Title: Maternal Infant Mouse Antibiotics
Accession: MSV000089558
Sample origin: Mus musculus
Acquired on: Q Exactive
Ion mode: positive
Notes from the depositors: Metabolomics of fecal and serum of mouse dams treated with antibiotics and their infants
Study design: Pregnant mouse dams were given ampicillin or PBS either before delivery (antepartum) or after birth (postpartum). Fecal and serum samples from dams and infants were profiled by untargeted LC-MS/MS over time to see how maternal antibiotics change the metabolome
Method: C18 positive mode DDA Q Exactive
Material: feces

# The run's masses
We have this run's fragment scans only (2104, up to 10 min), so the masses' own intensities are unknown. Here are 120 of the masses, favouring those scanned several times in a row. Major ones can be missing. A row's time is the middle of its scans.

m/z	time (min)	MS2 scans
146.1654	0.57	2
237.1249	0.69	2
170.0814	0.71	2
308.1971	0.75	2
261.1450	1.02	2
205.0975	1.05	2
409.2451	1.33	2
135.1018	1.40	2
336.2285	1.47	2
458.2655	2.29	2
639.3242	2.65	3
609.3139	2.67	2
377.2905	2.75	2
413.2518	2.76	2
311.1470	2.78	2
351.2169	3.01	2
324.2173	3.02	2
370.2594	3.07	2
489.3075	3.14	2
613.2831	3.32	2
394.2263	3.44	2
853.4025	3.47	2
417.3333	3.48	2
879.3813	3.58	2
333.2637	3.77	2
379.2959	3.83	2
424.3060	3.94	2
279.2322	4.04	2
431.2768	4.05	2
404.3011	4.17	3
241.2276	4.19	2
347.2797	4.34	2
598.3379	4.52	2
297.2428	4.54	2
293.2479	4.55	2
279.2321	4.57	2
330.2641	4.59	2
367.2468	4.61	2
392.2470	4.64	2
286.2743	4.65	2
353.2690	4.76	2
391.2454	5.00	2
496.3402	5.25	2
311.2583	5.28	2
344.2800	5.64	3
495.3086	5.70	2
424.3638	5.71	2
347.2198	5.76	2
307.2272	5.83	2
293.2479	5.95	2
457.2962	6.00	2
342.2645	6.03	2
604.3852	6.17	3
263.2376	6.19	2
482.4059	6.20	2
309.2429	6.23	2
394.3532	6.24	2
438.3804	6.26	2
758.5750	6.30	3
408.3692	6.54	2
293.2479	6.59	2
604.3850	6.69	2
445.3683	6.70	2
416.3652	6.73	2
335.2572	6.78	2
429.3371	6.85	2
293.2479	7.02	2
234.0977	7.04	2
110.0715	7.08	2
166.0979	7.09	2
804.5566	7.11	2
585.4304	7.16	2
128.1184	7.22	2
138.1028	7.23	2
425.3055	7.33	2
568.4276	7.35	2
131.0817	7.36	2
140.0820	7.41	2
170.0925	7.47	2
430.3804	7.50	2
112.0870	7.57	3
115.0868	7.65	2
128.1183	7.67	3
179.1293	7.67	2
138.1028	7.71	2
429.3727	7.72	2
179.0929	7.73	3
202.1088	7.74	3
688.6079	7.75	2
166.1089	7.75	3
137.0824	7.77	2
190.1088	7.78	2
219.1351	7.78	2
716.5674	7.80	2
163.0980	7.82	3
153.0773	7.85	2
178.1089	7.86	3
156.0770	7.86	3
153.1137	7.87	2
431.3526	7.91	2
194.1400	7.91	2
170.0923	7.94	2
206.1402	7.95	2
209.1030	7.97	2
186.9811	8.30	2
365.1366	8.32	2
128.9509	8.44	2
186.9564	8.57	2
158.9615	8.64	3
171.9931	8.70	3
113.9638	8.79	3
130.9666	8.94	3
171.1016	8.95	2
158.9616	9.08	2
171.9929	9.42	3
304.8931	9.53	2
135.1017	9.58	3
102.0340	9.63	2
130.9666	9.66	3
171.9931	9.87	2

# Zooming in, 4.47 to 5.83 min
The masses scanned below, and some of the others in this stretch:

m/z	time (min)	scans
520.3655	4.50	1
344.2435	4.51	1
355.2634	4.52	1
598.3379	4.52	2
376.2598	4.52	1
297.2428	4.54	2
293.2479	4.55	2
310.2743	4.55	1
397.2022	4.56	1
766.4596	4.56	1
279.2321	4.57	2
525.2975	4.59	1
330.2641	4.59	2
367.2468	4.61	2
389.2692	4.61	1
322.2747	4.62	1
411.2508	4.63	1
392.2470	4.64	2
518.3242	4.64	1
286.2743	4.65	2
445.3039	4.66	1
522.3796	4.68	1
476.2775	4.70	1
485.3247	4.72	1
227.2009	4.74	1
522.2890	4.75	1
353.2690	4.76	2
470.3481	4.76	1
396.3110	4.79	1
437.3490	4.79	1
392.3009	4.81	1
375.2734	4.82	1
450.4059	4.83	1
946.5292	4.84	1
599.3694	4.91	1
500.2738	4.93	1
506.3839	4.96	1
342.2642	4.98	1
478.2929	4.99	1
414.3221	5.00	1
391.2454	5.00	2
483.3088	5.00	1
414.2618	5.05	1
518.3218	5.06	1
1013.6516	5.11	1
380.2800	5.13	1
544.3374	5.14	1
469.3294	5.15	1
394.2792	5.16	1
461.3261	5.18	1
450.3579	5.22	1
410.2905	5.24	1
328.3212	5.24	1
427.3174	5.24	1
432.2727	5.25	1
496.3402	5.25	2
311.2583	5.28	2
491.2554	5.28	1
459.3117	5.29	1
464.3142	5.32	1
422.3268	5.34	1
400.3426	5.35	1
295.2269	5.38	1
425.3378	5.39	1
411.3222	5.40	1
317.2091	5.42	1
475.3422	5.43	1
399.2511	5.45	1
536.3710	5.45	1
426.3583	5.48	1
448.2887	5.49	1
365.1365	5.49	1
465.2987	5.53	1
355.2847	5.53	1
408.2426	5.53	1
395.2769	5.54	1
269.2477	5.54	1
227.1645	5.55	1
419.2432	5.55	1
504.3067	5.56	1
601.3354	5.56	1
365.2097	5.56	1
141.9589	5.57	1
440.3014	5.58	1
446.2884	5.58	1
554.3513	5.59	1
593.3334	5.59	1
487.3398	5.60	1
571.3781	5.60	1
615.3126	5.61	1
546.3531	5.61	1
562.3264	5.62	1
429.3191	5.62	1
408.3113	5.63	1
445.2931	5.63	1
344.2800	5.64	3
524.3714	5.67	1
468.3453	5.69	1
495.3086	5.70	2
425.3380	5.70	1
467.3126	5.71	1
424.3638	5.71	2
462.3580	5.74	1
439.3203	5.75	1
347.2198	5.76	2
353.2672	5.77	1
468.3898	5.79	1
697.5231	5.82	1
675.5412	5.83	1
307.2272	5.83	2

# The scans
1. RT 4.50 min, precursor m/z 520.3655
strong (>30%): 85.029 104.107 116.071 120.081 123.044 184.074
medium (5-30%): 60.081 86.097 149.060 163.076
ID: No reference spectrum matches. Candidate ion formulas, none certain: C30H50NO6+, score 0.34. By mass alone: 123.044 C7H7O2+, 120.081 C8H10N+, 116.071 C5H10NO2+, 104.107 C5H14NO+, 85.029 C4H5O2+. Often a marker: 120.081 (phenylalanine immonium), 104.107 (choline), 85.029 (the acylcarnitine marker); isomers are possible.

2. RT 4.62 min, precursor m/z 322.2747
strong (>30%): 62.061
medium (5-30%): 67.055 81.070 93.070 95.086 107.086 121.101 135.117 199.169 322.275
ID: Ion C20H36NO2+, likely [M+H]+ of C20H35NO2; structure open. Likely class: Organonitrogen compounds.

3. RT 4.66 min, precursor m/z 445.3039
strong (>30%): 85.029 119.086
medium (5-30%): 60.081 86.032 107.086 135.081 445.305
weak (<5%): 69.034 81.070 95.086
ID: Best ion formula, uncertain: C24H42N2NaO4+. This ion alone may not settle the call.

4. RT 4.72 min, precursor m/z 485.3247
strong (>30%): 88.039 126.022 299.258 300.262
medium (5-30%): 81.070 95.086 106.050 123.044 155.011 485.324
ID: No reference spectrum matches. No confident formula. By mass alone: 123.044 C7H7O2+, 106.050 C3H8NO3+, 95.086 C7H11+, 88.039 C3H6NO2+, 81.070 C6H9+.

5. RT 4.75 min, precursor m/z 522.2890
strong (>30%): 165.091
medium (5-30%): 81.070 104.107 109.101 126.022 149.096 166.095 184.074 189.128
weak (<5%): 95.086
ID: Fragment formulas: 165.091 C10H13O2+, 149.096 C10H13O+, 126.022 C2H8NO3S+. Ion formula C28H44NO6S+; adduct and structure open.

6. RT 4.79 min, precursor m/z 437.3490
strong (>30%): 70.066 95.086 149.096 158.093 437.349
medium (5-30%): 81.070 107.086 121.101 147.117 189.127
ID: Fragment formulas: 158.093 C6H12N3O2+, 149.096 C10H13O+, 95.086 C7H11+, 70.066 C4H8N+. Level 3: C24H44N4O3 | [M+H]+ | FA 18:2 amide of arginine or isomer.

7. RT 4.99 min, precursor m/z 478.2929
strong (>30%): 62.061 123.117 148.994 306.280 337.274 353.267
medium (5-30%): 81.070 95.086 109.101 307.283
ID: Ion formula C23H45NO7P+; adduct and structure open.

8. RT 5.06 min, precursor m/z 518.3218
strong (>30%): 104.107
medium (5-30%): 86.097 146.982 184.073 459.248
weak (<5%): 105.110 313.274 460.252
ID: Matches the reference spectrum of LPC 16:0: C24H50NO7P, ion [M+Na]+. Compound class: lysophosphatidylcholine.

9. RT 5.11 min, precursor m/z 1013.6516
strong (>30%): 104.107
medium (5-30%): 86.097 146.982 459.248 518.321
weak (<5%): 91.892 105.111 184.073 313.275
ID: Elutes with scan 8, and the two masses fit one molecule, C24H50NO7P, as [M+Na]+ there and [2M+Na]+ here. So this ion is probably C48H100N2NaO14P2+.

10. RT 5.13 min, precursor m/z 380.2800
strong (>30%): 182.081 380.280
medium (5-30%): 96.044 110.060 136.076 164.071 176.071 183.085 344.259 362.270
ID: Assigned ions: 362.270 C22H36NO3+, 182.081 C9H12NO3+, 164.071 C9H10NO2+. Ion formula C22H38NO4+; adduct and structure open.

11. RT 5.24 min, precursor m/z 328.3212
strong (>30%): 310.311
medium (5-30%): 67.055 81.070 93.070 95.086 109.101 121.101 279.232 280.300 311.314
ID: Ion C20H42NO2+, likely [M+H]+ of C20H41NO2; structure open. Likely class: Organooxygen compounds.

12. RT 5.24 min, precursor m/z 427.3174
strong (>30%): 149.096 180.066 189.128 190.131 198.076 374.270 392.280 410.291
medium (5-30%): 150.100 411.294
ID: Best ion formula, uncertain: C23H43N2O5+. This ion alone may not settle the call.

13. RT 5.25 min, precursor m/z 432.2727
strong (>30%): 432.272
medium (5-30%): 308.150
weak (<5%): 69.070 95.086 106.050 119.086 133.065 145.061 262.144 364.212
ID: Ion formula C23H39NNaO5+; adduct and structure open. This ion alone may not settle the call.

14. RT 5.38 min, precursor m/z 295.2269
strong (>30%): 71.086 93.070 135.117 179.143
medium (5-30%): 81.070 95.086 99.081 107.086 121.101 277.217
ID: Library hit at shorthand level: FA 18:3;O | C18H30O3 | [M+H]+. Only the carbons, unsaturation and extra oxygens of the chain are known.

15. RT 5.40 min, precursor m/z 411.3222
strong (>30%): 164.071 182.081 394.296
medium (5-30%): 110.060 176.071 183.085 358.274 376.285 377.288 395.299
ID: Peaks explained: 394.296 C23H40NO4+, 376.285 C23H38NO3+, 358.274 C23H36NO2+, 182.081 C9H12NO3+, 176.071 C10H10NO2+, 164.071 C9H10NO2+. Ion C23H43N2O4+, likely [M+NH4]+ of C23H39NO4; structure open.

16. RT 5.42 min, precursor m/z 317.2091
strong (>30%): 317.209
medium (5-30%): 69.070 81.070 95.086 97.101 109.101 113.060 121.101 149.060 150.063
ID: Comes out with scan 14, and the two masses fit one molecule, C18H30O3, as [M+H]+ there and [M+Na]+ here. So this ion is probably C18H30NaO3+.

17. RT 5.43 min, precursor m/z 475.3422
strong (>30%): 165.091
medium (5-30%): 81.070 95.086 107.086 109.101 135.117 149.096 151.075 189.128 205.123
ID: Best ion formula, uncertain: C29H47O5+.

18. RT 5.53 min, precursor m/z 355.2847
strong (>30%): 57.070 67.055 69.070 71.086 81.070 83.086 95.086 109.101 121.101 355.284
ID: Fragment formulas: 109.101 C8H13+, 95.086 C7H11+, 81.070 C6H9+. Ion C21H39O4+, likely [M+H]+ of C21H38O4; structure open.

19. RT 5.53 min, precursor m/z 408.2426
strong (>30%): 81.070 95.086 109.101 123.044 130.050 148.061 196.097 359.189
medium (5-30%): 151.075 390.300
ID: Best ion formula, uncertain: C19H38NO6S+. A better scan would help confirm this.

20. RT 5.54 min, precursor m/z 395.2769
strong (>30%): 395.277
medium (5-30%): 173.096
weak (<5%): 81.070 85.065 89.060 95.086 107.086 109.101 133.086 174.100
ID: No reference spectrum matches. No confident formula. By mass alone: 109.101 C8H13+, 107.086 C8H11+, 95.086 C7H11+, 89.060 C4H9O2+, 81.070 C6H9+. Often a marker: 89.060 (polyethylene glycol unit); isomers are possible.

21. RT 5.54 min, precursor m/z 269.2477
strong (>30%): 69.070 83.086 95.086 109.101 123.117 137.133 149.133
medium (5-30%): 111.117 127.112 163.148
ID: Ion C17H33O2+, likely [M+H]+ of C17H32O2; structure open.
Candidates for C17H32O2 [M+H]+, with the chance of each: CC(O)CC1C(C)(O)CCC2C(C)(C)CCCC21C (0.16); something else (0.84)

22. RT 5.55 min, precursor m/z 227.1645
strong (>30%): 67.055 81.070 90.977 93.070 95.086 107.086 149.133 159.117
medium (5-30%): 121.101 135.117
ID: Fragment formulas: 149.133 C11H17+, 93.070 C7H9+, 81.070 C6H9+, 67.055 C5H7+. Ion C13H23O3+, likely [M+H]+ of C13H22O3; structure open. Likely class: Fatty Acyls.

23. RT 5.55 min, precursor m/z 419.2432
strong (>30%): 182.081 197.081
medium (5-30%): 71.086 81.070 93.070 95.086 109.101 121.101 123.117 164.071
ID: Ion C24H35O6+, likely [M+H]+ of C24H34O6; structure open. Likely class: Prenol lipids. A better scan would help confirm this.
Candidates for C24H34O6 [M+H]+, with the chance of each: COC1=C(OC)C(=O)C(CC=C(C)CCC=C(C)CCCC(C)C(=O)O)=C(C)C1=O (in silico) (0.10); something else (0.90)

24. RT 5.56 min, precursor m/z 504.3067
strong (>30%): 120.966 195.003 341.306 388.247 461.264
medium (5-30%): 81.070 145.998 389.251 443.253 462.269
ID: Probably LPE 18:0, C23H48NO7P, as [M+Na]+.

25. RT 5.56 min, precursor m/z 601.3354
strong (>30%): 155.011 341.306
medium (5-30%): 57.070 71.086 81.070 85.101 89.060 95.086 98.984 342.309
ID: Probably LPI 18:0, C27H53O12P, as [M+H]+.

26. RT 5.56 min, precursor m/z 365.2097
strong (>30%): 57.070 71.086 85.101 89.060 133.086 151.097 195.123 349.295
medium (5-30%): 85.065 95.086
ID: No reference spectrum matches. Candidate ion formulas, none certain: C17H34O6P+, score 0.13. By mass alone: 133.086 C6H13O3+, 89.060 C4H9O2+, 85.101 C6H13+, 71.086 C5H11+, 57.070 C4H9+. Often a marker: 133.086 (polyethylene glycol unit), 89.060 (polyethylene glycol unit); isomers are possible.

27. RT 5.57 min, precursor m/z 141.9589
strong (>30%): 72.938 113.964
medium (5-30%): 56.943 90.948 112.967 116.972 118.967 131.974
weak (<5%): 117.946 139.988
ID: Reads as inorganic or metal-containing ion.

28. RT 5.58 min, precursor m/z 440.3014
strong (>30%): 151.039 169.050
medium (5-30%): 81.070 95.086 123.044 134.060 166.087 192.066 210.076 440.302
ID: Peaks explained: 210.076 C10H12NO4+, 192.066 C10H10NO3+, 169.050 C8H9O4+, 151.039 C8H7O3+, 134.060 C8H8NO+, 81.070 C6H9+. Best ion formula, uncertain: C24H42NO6+.

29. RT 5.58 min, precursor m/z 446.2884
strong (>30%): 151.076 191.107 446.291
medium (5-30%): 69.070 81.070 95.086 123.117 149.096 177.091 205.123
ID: Ion C24H41NNaO5+, likely [M+Na]+ of C24H41NO5; structure open. This ion alone may not settle the call.

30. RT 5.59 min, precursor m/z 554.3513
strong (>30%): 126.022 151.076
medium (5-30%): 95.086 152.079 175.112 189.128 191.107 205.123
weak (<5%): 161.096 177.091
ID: Assigned product ions: 191.107 C12H15O2+, 151.076 C9H11O2+, 126.022 C2H8NO3S+. Ion formula C30H52NO6S+; adduct and structure open.

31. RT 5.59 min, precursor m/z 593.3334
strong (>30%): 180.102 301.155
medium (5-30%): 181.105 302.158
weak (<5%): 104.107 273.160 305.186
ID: Ion formula C33H45N4O6+; adduct and structure open. Likely class: Tetrapyrroles and derivatives.

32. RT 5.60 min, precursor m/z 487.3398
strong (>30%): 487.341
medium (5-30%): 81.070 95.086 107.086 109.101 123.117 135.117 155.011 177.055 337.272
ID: Best ion formula, uncertain: C28H48NaO5+. A better scan would help confirm this.

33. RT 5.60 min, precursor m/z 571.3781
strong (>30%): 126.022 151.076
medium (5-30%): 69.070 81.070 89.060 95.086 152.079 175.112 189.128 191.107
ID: Ion C30H55N2O6S+, likely [M+NH4]+ of C30H51NO6S; structure open. Likely class: Prenol lipids.
Candidates for C30H51NO6S [M+NH4]+, with the chance of each: Cc1c(O)cc2c(c1C)OC(C)(CCCC(C)CCCC(C)CCCC(C)C(=O)NCCS(=O)(=O)O)CC2 (in silico) (0.15); something else (0.85)

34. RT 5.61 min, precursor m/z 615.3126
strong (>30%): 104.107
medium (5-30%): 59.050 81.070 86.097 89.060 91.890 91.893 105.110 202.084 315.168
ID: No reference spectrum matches. Candidate ion formulas, none certain: C29H47N2O12+, score 0.14. By mass alone: 104.107 C5H14NO+, 89.060 C4H9O2+, 86.097 C5H12N+, 81.070 C6H9+, 59.050 C3H7O+. Often a marker: 104.107 (choline), 89.060 (polyethylene glycol unit); isomers are possible.

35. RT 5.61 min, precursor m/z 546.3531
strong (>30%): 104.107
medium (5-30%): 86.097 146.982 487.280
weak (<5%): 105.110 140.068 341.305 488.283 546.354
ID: Ion C26H54NNaO7P+, likely [M+Na]+ of C26H54NO7P; structure open. Likely class: Glycerophospholipids.

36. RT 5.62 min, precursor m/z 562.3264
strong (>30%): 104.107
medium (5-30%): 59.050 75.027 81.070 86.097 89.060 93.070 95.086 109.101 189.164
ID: Elutes with scan 35, and together they fit one molecule, C26H54NO7P, as [M+Na]+ there and [M+K]+ here. Tentatively the lipid LPC 18:0 (C26H54NO7P, [M+K]+). A better scan would help confirm this.

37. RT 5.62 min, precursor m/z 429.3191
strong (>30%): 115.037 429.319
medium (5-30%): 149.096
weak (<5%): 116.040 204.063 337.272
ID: Ion C22H46NaO6+, likely [M+Na]+ of C22H46O6; structure open.

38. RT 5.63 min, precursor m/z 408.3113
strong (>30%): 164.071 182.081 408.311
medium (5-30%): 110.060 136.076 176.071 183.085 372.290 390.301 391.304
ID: Assigned ions: 390.301 C24H40NO3+, 182.081 C9H12NO3+, 164.071 C9H10NO2+. Ion formula C24H42NO4+; adduct and structure open.

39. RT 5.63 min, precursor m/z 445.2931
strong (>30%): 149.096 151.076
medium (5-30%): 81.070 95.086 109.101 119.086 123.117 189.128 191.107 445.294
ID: Appears at about the same time as scan 37, and together they fit one molecule, C22H46O6, as [M+Na]+ there and [M+K]+ here. So this ion is probably C22H46KO6+.

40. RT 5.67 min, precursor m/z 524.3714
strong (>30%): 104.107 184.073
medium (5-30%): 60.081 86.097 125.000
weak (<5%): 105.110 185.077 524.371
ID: Comes out with scan 36, and together they fit one molecule, C26H54NO7P, as [M+K]+ there and [M+H]+ here. Assigned product ions: 184.073 C5H15NO4P+, 104.107 C5H14NO+, 86.097 C5H12N+. lysophosphatidylcholine; LPC 18:0; C26H54NO7P; [M+H]+. Branching and the place of the chain on the backbone are not determined.

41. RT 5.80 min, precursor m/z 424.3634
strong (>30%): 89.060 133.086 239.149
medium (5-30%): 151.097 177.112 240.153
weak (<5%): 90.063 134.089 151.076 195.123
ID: [M+NH4]+ of C22H46O6; probably Laureth-5, CCCCCCCCCCCCOCCOCCOCCOCCOCCO or a near isomer. Likely class: Organooxygen compounds.
Candidates for C22H46O6 [M+NH4]+, with the chance of each: Laureth-5, CCCCCCCCCCCCOCCOCCOCCOCCOCCO (0.49); CCCCCCCCCCC(C)OCCOCCOCCOCCOCCO (0.17); CCCCCCCCCC(CC)OCCOCCOCCOCCOCCO (0.09); CCCCCCCC(CCCC)OCCOCCOCCOCCOCCO (0.04); something else (0.21)

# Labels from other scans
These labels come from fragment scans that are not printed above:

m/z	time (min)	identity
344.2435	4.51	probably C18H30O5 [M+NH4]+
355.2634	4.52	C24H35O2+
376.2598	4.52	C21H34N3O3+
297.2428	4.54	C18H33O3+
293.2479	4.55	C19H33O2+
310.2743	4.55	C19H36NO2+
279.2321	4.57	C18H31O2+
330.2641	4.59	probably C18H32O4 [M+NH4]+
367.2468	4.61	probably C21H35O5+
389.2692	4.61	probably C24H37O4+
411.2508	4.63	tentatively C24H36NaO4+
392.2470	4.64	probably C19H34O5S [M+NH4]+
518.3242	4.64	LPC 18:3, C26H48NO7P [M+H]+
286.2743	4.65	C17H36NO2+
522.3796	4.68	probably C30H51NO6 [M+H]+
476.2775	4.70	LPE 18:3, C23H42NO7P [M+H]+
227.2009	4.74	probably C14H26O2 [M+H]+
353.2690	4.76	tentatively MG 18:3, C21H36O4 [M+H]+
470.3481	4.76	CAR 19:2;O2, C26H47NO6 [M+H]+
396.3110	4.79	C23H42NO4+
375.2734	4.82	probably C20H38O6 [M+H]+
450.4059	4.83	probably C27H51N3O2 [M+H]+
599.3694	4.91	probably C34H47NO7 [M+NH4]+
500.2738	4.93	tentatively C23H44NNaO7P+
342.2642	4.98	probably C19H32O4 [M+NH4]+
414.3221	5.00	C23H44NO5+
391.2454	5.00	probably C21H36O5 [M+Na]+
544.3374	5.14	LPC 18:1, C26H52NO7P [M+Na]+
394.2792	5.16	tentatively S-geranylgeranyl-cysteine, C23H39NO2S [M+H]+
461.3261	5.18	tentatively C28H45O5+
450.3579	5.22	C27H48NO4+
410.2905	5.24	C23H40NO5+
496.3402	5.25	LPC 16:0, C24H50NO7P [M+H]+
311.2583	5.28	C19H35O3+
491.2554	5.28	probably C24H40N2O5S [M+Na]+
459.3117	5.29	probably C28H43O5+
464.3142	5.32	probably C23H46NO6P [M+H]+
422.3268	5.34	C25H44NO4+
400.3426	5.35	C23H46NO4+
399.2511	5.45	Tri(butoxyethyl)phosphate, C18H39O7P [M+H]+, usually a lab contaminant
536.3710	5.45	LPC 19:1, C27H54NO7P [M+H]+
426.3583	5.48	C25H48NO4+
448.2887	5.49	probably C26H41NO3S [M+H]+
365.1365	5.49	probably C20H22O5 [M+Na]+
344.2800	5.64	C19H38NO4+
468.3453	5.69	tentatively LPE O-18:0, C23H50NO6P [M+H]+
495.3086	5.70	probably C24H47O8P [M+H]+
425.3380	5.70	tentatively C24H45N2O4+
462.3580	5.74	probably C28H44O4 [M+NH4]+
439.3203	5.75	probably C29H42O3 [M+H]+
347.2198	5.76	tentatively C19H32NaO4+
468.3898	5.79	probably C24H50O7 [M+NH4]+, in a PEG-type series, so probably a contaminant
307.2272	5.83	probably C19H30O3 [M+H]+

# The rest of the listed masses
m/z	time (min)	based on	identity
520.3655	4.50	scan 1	not assigned
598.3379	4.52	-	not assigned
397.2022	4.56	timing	probably [M+Na]+ of the molecule that gives 392.2470 (C19H34O5S)
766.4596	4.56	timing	probably [2M+NH4]+ of the molecule that gives 392.2470 (C19H34O5S)
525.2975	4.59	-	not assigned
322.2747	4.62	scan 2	probably C20H35NO2 [M+H]+
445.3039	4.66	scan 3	tentatively C24H42N2NaO4+
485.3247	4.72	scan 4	not assigned
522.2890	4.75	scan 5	C28H44NO6S+
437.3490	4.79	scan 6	tentatively FA 18:2 amide of arginine or an isomer, C24H44N4O3 [M+H]+
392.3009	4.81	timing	probably [M+NH4]+ of the molecule that gives 375.2734 (C20H38O6)
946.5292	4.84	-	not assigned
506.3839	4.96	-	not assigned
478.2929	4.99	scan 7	C23H45NO7P+
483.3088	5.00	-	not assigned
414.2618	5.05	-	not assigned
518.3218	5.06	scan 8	putatively LPC 16:0, C24H50NO7P [M+Na]+
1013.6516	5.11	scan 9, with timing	probably [2M+Na]+ of the molecule that gives 518.3218 (putatively LPC 16:0)
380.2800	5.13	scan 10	C22H38NO4+
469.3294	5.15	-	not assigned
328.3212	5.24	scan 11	probably C20H41NO2 [M+H]+
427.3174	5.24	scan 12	tentatively C23H43N2O5+
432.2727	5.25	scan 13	probably C23H39NNaO5+
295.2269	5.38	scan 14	putatively FA 18:3;O, C18H30O3 [M+H]+
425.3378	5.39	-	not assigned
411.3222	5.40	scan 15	probably C23H39NO4 [M+NH4]+
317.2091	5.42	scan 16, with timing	probably [M+Na]+ of the molecule that gives 295.2269 (putatively FA 18:3;O)
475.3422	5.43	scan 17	tentatively C29H47O5+
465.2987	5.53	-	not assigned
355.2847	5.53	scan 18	probably C21H38O4 [M+H]+
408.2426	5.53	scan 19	tentatively C19H38NO6S+
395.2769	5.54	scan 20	not assigned
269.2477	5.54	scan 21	probably C17H32O2 [M+H]+
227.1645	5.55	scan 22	probably C13H22O3 [M+H]+
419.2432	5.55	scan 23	probably C24H34O6 [M+H]+
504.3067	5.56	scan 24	likely LPE 18:0, C23H48NO7P [M+Na]+
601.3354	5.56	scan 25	likely LPI 18:0, C27H53O12P [M+H]+
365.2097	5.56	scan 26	not assigned
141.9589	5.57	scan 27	probably an inorganic or metal-containing ion
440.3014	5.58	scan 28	tentatively C24H42NO6+
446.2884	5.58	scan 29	probably C24H41NO5 [M+Na]+
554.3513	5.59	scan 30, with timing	probably [M+H]+ of the molecule that gives 571.3781 (C30H51NO6S)
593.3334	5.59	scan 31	C33H45N4O6+
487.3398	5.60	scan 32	tentatively C28H48NaO5+
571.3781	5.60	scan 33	probably C30H51NO6S [M+NH4]+
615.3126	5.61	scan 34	not assigned
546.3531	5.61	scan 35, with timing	probably [M+Na]+ of the molecule that gives 524.3714 (LPC 18:0)
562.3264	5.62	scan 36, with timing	probably [M+K]+ of the molecule that gives 524.3714 (LPC 18:0)
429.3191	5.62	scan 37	probably C22H46O6 [M+Na]+
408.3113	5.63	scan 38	C24H42NO4+
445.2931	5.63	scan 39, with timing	probably [M+K]+ of the molecule that gives 424.3638 (likely Laureth-5 or an isomer), usually a lab contaminant
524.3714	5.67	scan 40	LPC 18:0, C26H54NO7P [M+H]+
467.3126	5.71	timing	probably [M+Na]+ of the molecule that gives 462.3580 (C28H44O4)
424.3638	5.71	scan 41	likely Laureth-5 or an isomer, C22H46O6 [M+NH4]+, usually a lab contaminant
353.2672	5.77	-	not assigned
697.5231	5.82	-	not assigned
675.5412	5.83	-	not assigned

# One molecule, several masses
- At 4.64 min, 3 masses probably come from one molecule, C19H34O5S: 392.2470 [M+NH4]+, 397.2022 [M+Na]+ and 766.4596 [2M+NH4]+.
- At 4.82 min, 2 masses probably come from one molecule, C20H38O6: 375.2734 [M+H]+ and 392.3009 [M+NH4]+.
- At 5.06 min, 2 masses probably come from one molecule, putatively LPC 16:0 (C24H50NO7P): 518.3218 [M+Na]+ and 1013.6516 [2M+Na]+.
- At 5.38 min, 2 masses probably come from one molecule, putatively FA 18:3;O (C18H30O3): 295.2269 [M+H]+ and 317.2091 [M+Na]+.
- At 5.60 min, 2 masses probably come from one molecule, C30H51NO6S: 571.3781 [M+NH4]+ and 554.3513 [M+H]+.
- At 5.67 min, 3 masses probably come from one molecule, LPC 18:0 (C26H54NO7P): 524.3714 [M+H]+, 546.3531 [M+Na]+ and 562.3264 [M+K]+.
- At 5.71 min, 2 masses probably come from one molecule, likely Laureth-5 or an isomer (C22H46O6), usually a lab contaminant: 424.3638 [M+NH4]+ and 445.2931 [M+K]+.
- At 5.74 min, 2 masses probably come from one molecule, C28H44O4: 462.3580 [M+NH4]+ and 467.3126 [M+Na]+.